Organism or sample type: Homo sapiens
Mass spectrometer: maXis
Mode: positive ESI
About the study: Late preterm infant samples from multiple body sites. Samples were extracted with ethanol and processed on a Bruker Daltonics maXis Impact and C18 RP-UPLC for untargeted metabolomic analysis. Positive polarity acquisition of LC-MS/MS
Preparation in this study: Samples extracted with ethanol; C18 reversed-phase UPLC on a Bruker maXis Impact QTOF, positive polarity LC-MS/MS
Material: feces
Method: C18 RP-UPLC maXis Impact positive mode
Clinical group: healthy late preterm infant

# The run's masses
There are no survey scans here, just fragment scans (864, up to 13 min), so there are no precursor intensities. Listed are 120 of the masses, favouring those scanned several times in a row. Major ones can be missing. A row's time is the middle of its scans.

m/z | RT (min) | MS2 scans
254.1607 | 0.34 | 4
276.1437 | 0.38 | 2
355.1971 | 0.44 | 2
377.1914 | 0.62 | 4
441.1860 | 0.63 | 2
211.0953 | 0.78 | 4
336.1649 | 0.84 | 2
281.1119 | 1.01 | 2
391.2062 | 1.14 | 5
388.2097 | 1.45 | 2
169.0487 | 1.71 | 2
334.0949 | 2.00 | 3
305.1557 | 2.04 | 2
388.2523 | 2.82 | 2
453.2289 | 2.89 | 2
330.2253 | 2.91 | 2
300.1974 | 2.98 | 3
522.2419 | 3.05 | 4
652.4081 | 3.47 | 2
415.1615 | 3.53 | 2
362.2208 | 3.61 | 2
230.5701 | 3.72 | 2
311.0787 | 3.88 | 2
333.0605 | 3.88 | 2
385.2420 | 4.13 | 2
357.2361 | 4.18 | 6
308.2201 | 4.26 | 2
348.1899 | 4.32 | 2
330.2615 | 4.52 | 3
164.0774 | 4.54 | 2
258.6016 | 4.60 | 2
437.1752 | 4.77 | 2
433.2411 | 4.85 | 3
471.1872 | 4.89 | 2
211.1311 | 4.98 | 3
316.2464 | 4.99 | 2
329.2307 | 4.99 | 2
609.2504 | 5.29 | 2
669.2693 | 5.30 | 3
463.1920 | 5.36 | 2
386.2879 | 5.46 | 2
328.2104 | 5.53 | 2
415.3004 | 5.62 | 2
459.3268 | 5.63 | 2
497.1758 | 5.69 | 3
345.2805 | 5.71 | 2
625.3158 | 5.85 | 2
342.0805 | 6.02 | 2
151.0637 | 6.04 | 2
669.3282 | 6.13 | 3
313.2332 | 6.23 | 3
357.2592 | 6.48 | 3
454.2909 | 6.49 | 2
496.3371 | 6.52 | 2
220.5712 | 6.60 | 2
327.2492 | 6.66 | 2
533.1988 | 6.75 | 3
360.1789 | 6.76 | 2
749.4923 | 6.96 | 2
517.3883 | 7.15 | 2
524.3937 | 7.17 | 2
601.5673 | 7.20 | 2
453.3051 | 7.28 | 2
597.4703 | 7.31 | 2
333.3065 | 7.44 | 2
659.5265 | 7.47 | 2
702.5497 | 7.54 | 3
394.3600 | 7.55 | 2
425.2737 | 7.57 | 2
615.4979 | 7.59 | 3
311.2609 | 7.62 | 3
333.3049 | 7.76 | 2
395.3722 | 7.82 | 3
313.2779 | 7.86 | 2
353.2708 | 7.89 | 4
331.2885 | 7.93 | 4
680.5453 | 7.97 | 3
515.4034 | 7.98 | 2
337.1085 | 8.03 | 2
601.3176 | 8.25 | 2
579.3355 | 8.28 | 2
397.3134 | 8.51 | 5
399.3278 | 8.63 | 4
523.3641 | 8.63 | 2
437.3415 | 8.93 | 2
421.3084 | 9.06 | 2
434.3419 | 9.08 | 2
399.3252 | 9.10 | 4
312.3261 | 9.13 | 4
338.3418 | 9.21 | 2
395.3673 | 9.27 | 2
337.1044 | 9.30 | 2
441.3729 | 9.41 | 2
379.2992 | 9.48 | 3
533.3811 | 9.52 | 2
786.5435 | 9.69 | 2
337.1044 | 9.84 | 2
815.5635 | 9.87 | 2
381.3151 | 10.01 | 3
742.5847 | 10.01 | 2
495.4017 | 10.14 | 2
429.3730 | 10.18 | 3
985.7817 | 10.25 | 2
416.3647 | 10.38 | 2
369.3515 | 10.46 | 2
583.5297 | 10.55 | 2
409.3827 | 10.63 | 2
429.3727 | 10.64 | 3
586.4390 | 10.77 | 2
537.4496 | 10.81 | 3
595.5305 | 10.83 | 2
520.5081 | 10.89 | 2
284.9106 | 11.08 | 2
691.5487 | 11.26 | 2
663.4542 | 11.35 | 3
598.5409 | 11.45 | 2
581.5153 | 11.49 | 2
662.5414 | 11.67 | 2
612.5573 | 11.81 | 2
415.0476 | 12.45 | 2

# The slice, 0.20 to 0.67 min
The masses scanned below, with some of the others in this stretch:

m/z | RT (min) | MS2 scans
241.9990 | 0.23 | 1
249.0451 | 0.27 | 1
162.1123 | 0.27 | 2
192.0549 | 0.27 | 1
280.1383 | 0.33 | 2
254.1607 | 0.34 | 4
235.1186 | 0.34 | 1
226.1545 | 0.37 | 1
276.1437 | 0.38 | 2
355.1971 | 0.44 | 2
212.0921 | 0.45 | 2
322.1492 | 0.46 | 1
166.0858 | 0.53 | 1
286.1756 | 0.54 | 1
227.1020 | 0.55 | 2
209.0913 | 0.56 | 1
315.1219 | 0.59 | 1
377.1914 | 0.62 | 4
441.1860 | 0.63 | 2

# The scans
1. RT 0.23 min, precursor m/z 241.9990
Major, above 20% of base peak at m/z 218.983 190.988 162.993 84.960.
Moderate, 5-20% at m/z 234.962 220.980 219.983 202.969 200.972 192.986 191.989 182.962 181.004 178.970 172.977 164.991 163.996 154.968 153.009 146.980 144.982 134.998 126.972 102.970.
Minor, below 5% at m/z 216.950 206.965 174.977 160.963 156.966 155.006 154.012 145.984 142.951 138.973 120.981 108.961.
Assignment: Likely inorganic or metal-containing ion.

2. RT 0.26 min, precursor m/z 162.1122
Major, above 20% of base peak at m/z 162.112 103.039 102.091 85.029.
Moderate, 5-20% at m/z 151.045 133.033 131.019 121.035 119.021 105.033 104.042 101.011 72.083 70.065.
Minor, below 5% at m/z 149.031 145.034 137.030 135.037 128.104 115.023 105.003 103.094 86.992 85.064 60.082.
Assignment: The ion is C7H16NO3+. This scan alone may not settle the call.
Annotated peaks: 162.112: precursor; 103.039: C4H7O3+ (C3H9N lost); 102.091: C5H12NO+ (C2H4O2 lost); 85.064: C5H9O+ (C2H7NO2 lost); 85.029: C4H5O2+; 70.065: C4H8N+ (C3H8O3 lost)

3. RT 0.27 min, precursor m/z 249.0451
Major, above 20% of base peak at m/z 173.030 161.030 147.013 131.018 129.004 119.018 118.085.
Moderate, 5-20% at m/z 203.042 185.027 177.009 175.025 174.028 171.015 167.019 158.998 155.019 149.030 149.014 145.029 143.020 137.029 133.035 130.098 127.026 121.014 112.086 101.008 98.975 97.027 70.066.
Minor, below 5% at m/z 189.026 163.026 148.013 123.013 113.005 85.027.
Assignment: No annotation.

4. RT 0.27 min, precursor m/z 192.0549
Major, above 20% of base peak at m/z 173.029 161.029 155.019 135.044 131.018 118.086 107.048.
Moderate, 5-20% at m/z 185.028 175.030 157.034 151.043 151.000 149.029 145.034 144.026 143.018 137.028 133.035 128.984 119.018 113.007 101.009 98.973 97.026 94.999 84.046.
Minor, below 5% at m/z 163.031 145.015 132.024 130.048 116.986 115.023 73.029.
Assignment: Fragments with one fitting formula: 118.086 C5H12NO2+, 84.046 C4H6NO+.

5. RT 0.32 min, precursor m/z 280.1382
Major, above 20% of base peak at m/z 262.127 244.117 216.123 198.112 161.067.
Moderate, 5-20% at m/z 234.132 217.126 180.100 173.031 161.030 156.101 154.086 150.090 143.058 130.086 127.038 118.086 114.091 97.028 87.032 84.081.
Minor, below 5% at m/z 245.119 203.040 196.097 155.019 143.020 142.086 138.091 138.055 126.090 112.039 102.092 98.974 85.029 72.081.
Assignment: Likely formula C11H21NO7 ([M+H]+, ion C11H22NO7+). Likely class: Carboxylic acids and derivatives.
Annotated peaks: 262.127: C11H20NO6+ (H2O lost); 244.117: C11H18NO5+ (2 H2O lost); 234.132: C10H20NO5+ (CH2O2 lost); 216.123: C10H18NO4+ (CH2O2 + H2O lost); 198.112: C10H16NO3+; 180.100: C10H14NO2+; 156.101: C8H14NO2+; 154.086: C8H12NO2+; 150.090: C9H12NO+; 130.086: C6H12NO2+; 127.038: C6H7O3+; 118.086: C5H12NO2+; 114.091: C6H12NO+; 112.039: C5H6NO2+; 102.092: C5H12NO+; 97.028: C5H5O2+; 85.029: C4H5O2+; 84.081: C5H10N+
Chance of each structure for C11H21NO7 [M+H]+: CC(C)C(NCC(=O)C(O)C(O)C(O)CO)C(=O)O: 0.22; N-(1-Deoxy-1-fructosyl)valine, CC(C)C(NCC1(O)OC(CO)C(O)C1O)C(=O)O: 0.20; N-(1-deoxy-fructopyranos-1-yl)-valine betaine, CC(C)C(NCC1(O)OCC(O)C(O)C1O)C(=O)O: 0.19; CC(C)C(NC(C=O)C(O)C(O)C(O)CO)C(=O)O: 0.08; something else: 0.31

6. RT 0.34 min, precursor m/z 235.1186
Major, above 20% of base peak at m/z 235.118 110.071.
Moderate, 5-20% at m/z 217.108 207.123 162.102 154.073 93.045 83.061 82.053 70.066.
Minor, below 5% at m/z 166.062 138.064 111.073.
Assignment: C11H14N4O2, seen as [M+H]+. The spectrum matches Cyclo(his-pro), O=C1NC(Cc2cnc[nH]2)C(=O)N2CCCC12 (MSI level 2).
Annotated peaks: 235.118: precursor; 217.108: C11H13N4O+ (H2O lost); 207.123: C10H15N4O+ (CO lost); 166.062: C7H8N3O2+ (C4H7N lost); 162.102: C9H12N3+ (C2H3NO2 lost); 138.064: C6H8N3O+ (C5H7NO lost); 110.071: C5H8N3+; 93.045: C5H5N2+; 83.061: C4H7N2+; 70.066: C4H8N+

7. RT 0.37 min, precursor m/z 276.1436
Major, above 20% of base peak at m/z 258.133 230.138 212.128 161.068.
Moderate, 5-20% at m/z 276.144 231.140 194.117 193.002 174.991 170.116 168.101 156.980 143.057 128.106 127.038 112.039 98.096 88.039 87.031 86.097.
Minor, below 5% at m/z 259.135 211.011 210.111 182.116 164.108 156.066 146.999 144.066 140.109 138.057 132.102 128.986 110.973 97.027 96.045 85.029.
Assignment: The ion is C12H22NO6+. Likely class: Carboxylic acids and derivatives.
Annotated peaks: 276.144: precursor; 258.133: C12H20NO5+ (H2O lost); 230.138: C11H20NO4+ (CH2O2 lost); 212.128: C11H18NO3+ (CH2O2 + H2O lost); 210.111: C11H16NO3+; 194.117: C11H16NO2+; 182.116: C10H16NO2+ (C2H6O4 lost); 170.116: C9H16NO2+; 168.101: C9H14NO2+; 164.108: C10H14NO+; 132.102: C6H14NO2+; 128.106: C7H14NO+; 127.038: C6H7O3+; 112.039: C5H6NO2+; 98.096: C6H12N+; 97.027: C5H5O2+; 88.039: C3H6NO2+; 86.097: C5H12N+
Chance of each structure for C12H23NO7 [M+H-H2O]+: CC(C)CC(NCC(=O)C(O)C(O)C(O)CO)C(=O)O: 0.18; CC(C)CC(NC(C=O)C(O)C(O)C(O)CO)C(=O)O: 0.16; something else: 0.66

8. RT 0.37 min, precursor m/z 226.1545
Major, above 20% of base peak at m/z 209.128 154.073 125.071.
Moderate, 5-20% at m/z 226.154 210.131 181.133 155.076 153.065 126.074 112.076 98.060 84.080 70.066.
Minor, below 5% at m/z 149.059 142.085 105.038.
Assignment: Likely formula C11H19N3O2 ([M+H]+, ion C11H20N3O2+). Likely class: Carboxylic acids and derivatives.
Annotated peaks: 226.154: precursor; 209.128: C11H17N2O2+ (NH3 lost); 181.133: C10H17N2O+ (CH3NO lost); 153.065: C7H9N2O2+ (C4H11N lost); 125.071: C6H9N2O+; 112.076: C6H10NO+; 98.060: C5H8NO+; 84.080: C5H10N+; 70.066: C4H8N+

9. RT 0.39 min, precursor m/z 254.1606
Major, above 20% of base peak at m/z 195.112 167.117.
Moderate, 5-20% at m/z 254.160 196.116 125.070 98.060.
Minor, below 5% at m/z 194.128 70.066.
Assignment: [M+H]+ of C11H19N5O2; a weak lead is Verpacamide A, NC(N)=NCCCC1NC(=O)C2CCCN2C1=O or something close to it. Likely class: Carboxylic acids and derivatives.
Annotated peaks: 254.160: precursor; 195.112: C10H15N2O2+ (CH5N3 lost); 194.128: C10H16N3O+ (CH4N2O lost); 167.117: C9H15N2O+ (C2H5N3O lost); 125.070: C6H9N2O+; 98.060: C5H8NO+

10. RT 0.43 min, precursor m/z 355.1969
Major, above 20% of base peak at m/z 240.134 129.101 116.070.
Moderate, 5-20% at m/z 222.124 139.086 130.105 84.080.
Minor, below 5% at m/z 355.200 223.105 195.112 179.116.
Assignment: Likely formula C16H26N4O5 ([M+H]+, ion C16H27N4O5+).
Annotated peaks: 355.200: precursor; 240.134: C11H18N3O3+; 222.124: C11H16N3O2+; 195.112: C10H15N2O2+; 179.116: C10H15N2O+; 139.086: C7H11N2O+; 129.101: C6H13N2O+; 116.070: C5H10NO2+; 84.080: C5H10N+
Chance of each structure for C16H26N4O5 [M+H]+: NCCCCC(NC(=O)C1CCC(=O)N1)C(=O)N1CCCC1C(=O)O (in silico): 0.21; something else: 0.79

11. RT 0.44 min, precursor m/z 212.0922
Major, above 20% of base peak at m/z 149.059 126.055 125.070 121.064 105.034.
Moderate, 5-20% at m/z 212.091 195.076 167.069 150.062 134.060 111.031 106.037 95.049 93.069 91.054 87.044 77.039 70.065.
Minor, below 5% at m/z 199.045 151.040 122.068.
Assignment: The ion is C10H14NO4+. This scan alone may not settle the call.
Annotated peaks: 212.091: precursor; 167.069: C9H11O3+ (CH3NO lost); 149.059: C9H9O2+ (CH5NO2 lost); 134.060: C8H8NO+ (C2H6O3 lost); 126.055: C6H8NO2+ (C4H6O2 lost); 121.064: C8H9O+ (C2H5NO3 lost); 105.034: C7H5O+; 95.049: C6H7O+; 93.069: C7H9+; 91.054: C7H7+; 87.044: C4H7O2+; 77.039: C6H5+; 70.065: C4H8N+

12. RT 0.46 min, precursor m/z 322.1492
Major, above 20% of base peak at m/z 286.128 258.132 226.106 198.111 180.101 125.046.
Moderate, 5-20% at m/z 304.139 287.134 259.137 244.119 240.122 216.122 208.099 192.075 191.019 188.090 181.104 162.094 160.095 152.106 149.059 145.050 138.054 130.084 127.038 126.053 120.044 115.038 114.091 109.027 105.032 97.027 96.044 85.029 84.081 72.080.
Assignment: Likely formula C13H23NO8 ([M+H]+, ion C13H24NO8+). Likely class: Carboxylic acids and derivatives.
Annotated peaks: 304.139: C13H22NO7+ (H2O lost); 286.128: C13H20NO6+ (2 H2O lost); 258.132: C12H20NO5+ (CH2O2 + H2O lost); 244.119: C11H18NO5+ (C2H6O3 lost); 240.122: C12H18NO4+; 226.106: C11H16NO4+; 216.122: C10H18NO4+; 198.111: C10H16NO3+; 191.019: C6H7O7+; 188.090: C8H14NO4+; 180.101: C10H14NO2+; 160.095: C7H14NO3+; 152.106: C9H14NO+; 149.059: C9H9O2+; 145.050: C6H9O4+; 138.054: C7H8NO2+; 130.084: C6H12NO2+; 127.038: C6H7O3+; 120.044: C7H6NO+; 115.038: C5H7O3+; 114.091: C6H12NO+; 109.027: C6H5O2+; 105.032: C7H5O+; 97.027: C5H5O2+; 96.044: C5H6NO+; 85.029: C4H5O2+; 84.081: C5H10N+; 72.080: C4H10N+

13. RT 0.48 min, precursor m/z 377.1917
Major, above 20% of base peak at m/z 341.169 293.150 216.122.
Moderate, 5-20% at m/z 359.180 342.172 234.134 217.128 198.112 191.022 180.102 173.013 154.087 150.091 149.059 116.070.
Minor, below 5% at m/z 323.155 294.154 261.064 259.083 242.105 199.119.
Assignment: Likely formula C16H28N2O8 ([M+H]+, ion C16H29N2O8+).
Annotated peaks: 359.180: C16H27N2O7+ (H2O lost); 341.169: C16H25N2O6+ (2 H2O lost); 293.150: C15H21N2O4+; 234.134: C10H20NO5+; 216.122: C10H18NO4+; 198.112: C10H16NO3+; 180.102: C10H14NO2+; 154.087: C8H12NO2+; 150.091: C9H12NO+; 149.059: C9H9O2+; 116.070: C5H10NO2+
Chance of each structure for C16H28N2O8 [M+H]+: CC(C)C(NCC(=O)C(O)C(O)C(O)CO)C(=O)N1CCCC1C(=O)O (in silico): 0.14; something else: 0.86

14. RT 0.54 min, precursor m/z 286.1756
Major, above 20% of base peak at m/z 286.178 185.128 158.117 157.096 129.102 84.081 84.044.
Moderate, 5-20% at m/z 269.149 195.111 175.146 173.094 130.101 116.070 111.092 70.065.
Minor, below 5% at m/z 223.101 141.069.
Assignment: Likely formula C13H23N3O4 ([M+H]+, ion C13H24N3O4+). Likely class: Carboxylic acids and derivatives. This scan alone may not settle the call.
Annotated peaks: 269.149: C13H21N2O4+ (NH3 lost); 195.111: C10H15N2O2+ (C3H9NO2 lost); 185.128: C9H17N2O2+; 158.117: C8H16NO2+; 157.096: C7H13N2O2+; 141.069: C11H9+; 129.102: C6H13N2O+; 116.070: C5H10NO2+; 111.092: C6H11N2+; 84.081: C5H10N+; 84.044: C4H6NO+; 70.065: C4H8N+
Chance of each structure for C13H23N3O4 [M+H]+: Ala-Val-Pro, CC(N)C(=O)NC(C(=O)N1CCCC1C(=O)O)C(C)C: 0.42; Val-Ala-Pro, CC(NC(=O)C(N)C(C)C)C(=O)N1CCCC1C(=O)O: 0.03; CC(C)CC(N)C(=O)NCC(=O)N1CCCC1C(=O)O: 0.03; something else: 0.52

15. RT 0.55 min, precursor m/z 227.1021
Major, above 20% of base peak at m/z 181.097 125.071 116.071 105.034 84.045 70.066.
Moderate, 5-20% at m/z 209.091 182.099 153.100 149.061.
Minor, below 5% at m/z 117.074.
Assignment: [M+H]+ of C10H14N2O4; a weak lead is Cyclo(Pro-Glu), O=C(O)CCC1NC(=O)C2CCCN2C1=O or something close to it. Likely class: Carboxylic acids and derivatives.
Annotated peaks: 209.091: C10H13N2O3+ (H2O lost); 181.097: C9H13N2O2+ (CH2O2 lost); 153.100: C8H13N2O+ (C2H2O3 lost); 125.071: C6H9N2O+; 116.071: C5H10NO2+; 105.034: C7H5O+; 84.045: C4H6NO+; 70.066: C4H8N+

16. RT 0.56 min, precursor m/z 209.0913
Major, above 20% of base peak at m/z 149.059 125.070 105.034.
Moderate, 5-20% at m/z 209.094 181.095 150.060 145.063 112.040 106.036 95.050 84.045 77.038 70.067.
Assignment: Appears at about the same time as scan 15, and the two masses fit one molecule, C10H14N2O4, as [M+H]+ there and [M+H-H2O]+ here. The ion is then C10H13N2O3+.
Annotated peaks: 181.095: C9H13N2O2+ (CO lost); 149.059: C9H9O2+ (CH4N2O lost); 125.070: C6H9N2O+ (C4H4O2 lost); 112.040: C5H6NO2+ (C5H7NO lost); 105.034: C7H5O+; 95.050: C6H7O+; 84.045: C4H6NO+; 77.038: C6H5+
Chance of each structure for C10H12N2O3 [M+H]+: CN(CCOC(=O)c1ccccc1)N=O (in silico): 0.12; something else: 0.88

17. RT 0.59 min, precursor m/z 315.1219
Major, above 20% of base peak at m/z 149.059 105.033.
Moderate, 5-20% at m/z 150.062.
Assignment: Tentatively Diethylene glycol dibenzoate, O=C(OCCOCCOC(=O)c1ccccc1)c1ccccc1 (C18H18O5, [M+H]+).
Annotated peaks: 149.059: C9H9O2+; 105.033: C7H5O+
Chance of each structure for C18H18O5 [M+H]+: Diethylene glycol dibenzoate, O=C(OCCOCCOC(=O)c1ccccc1)c1ccccc1: 0.56; something else: 0.44

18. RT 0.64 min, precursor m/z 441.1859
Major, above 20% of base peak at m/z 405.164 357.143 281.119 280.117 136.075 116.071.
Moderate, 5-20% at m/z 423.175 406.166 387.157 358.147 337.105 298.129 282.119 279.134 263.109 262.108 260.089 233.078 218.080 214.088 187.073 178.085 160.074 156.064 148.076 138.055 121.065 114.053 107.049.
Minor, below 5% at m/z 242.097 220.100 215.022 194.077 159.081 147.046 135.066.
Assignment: Likely formula C20H28N2O9 ([M+H]+, ion C20H29N2O9+). Likely class: Carboxylic acids and derivatives.
Annotated peaks: 423.175: C20H27N2O8+ (H2O lost); 405.164: C20H25N2O7+ (2 H2O lost); 387.157: C20H23N2O6+ (3 H2O lost); 357.143: C19H21N2O5+; 298.129: C14H20NO6+; 280.117: C14H18NO5+; 279.134: C14H19N2O4+; 262.108: C14H16NO4+; 260.089: C14H14NO4+; 242.097: C18H12N+; 218.080: C12H12NO3+; 187.073: C12H11O2+; 178.085: C10H12NO2+; 160.074: C10H10NO+; 156.064: C7H10NO3+; 148.076: C9H10NO+; 138.055: C7H8NO2+; 136.075: C8H10NO+; 135.066: C5H11O4+; 121.065: C8H9O+; 116.071: C5H10NO2+; 114.053: C5H8NO2+; 107.049: C7H7O+
Chance of each structure for C20H28N2O9 [M+H]+: O=C(CNC(Cc1ccc(O)cc1)C(=O)N1CCCC1C(=O)O)C(O)C(O)C(O)CO (in silico): 0.07; O=C(O)C1CCCN1C(=O)C(Cc1ccc(O)cc1)NCC1(O)OC(CO)C(O)C1O (in silico): 0.06; something else: 0.87

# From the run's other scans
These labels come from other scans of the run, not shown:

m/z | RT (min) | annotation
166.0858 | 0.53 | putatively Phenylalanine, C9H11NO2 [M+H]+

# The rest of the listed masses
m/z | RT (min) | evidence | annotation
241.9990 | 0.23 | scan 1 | probably an inorganic or metal-containing ion
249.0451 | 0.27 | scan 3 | unassigned
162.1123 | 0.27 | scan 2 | probably C7H16NO3+
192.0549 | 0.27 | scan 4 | unassigned
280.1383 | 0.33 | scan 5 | probably C11H21NO7 [M+H]+
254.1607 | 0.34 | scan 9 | tentatively Verpacamide A or an isomer, C11H19N5O2 [M+H]+
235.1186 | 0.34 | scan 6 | putatively Cyclo(his-pro), C11H14N4O2 [M+H]+
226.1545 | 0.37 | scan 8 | probably C11H19N3O2 [M+H]+
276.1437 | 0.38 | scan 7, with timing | C12H22NO6+, though it may just be [M+Na]+ of the molecule that gives 254.1607 (tentatively Verpacamide A or an isomer)
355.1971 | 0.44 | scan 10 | probably C16H26N4O5 [M+H]+
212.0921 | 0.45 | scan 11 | probably C10H14NO4+
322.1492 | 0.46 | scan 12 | probably C13H23NO8 [M+H]+
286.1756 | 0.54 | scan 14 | probably C13H23N3O4 [M+H]+
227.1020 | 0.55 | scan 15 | tentatively Cyclo(Pro-Glu) or an isomer, C10H14N2O4 [M+H]+
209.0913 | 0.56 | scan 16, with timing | probably [M+H-H2O]+ of the molecule that gives 227.1020 (tentatively Cyclo(Pro-Glu) or an isomer)
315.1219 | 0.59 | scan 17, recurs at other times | tentatively Diethylene glycol dibenzoate, C18H18O5 [M+H]+, usually a lab contaminant (perhaps background, or a peak's tail)
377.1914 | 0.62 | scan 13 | probably C16H28N2O8 [M+H]+
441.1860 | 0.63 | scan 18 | probably C20H28N2O9 [M+H]+

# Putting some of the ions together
- At 0.55 min, 2 masses probably come from one molecule, tentatively Cyclo(Pro-Glu) or an isomer (C10H14N2O4): 227.1020 [M+H]+ and 209.0913 [M+H-H2O]+.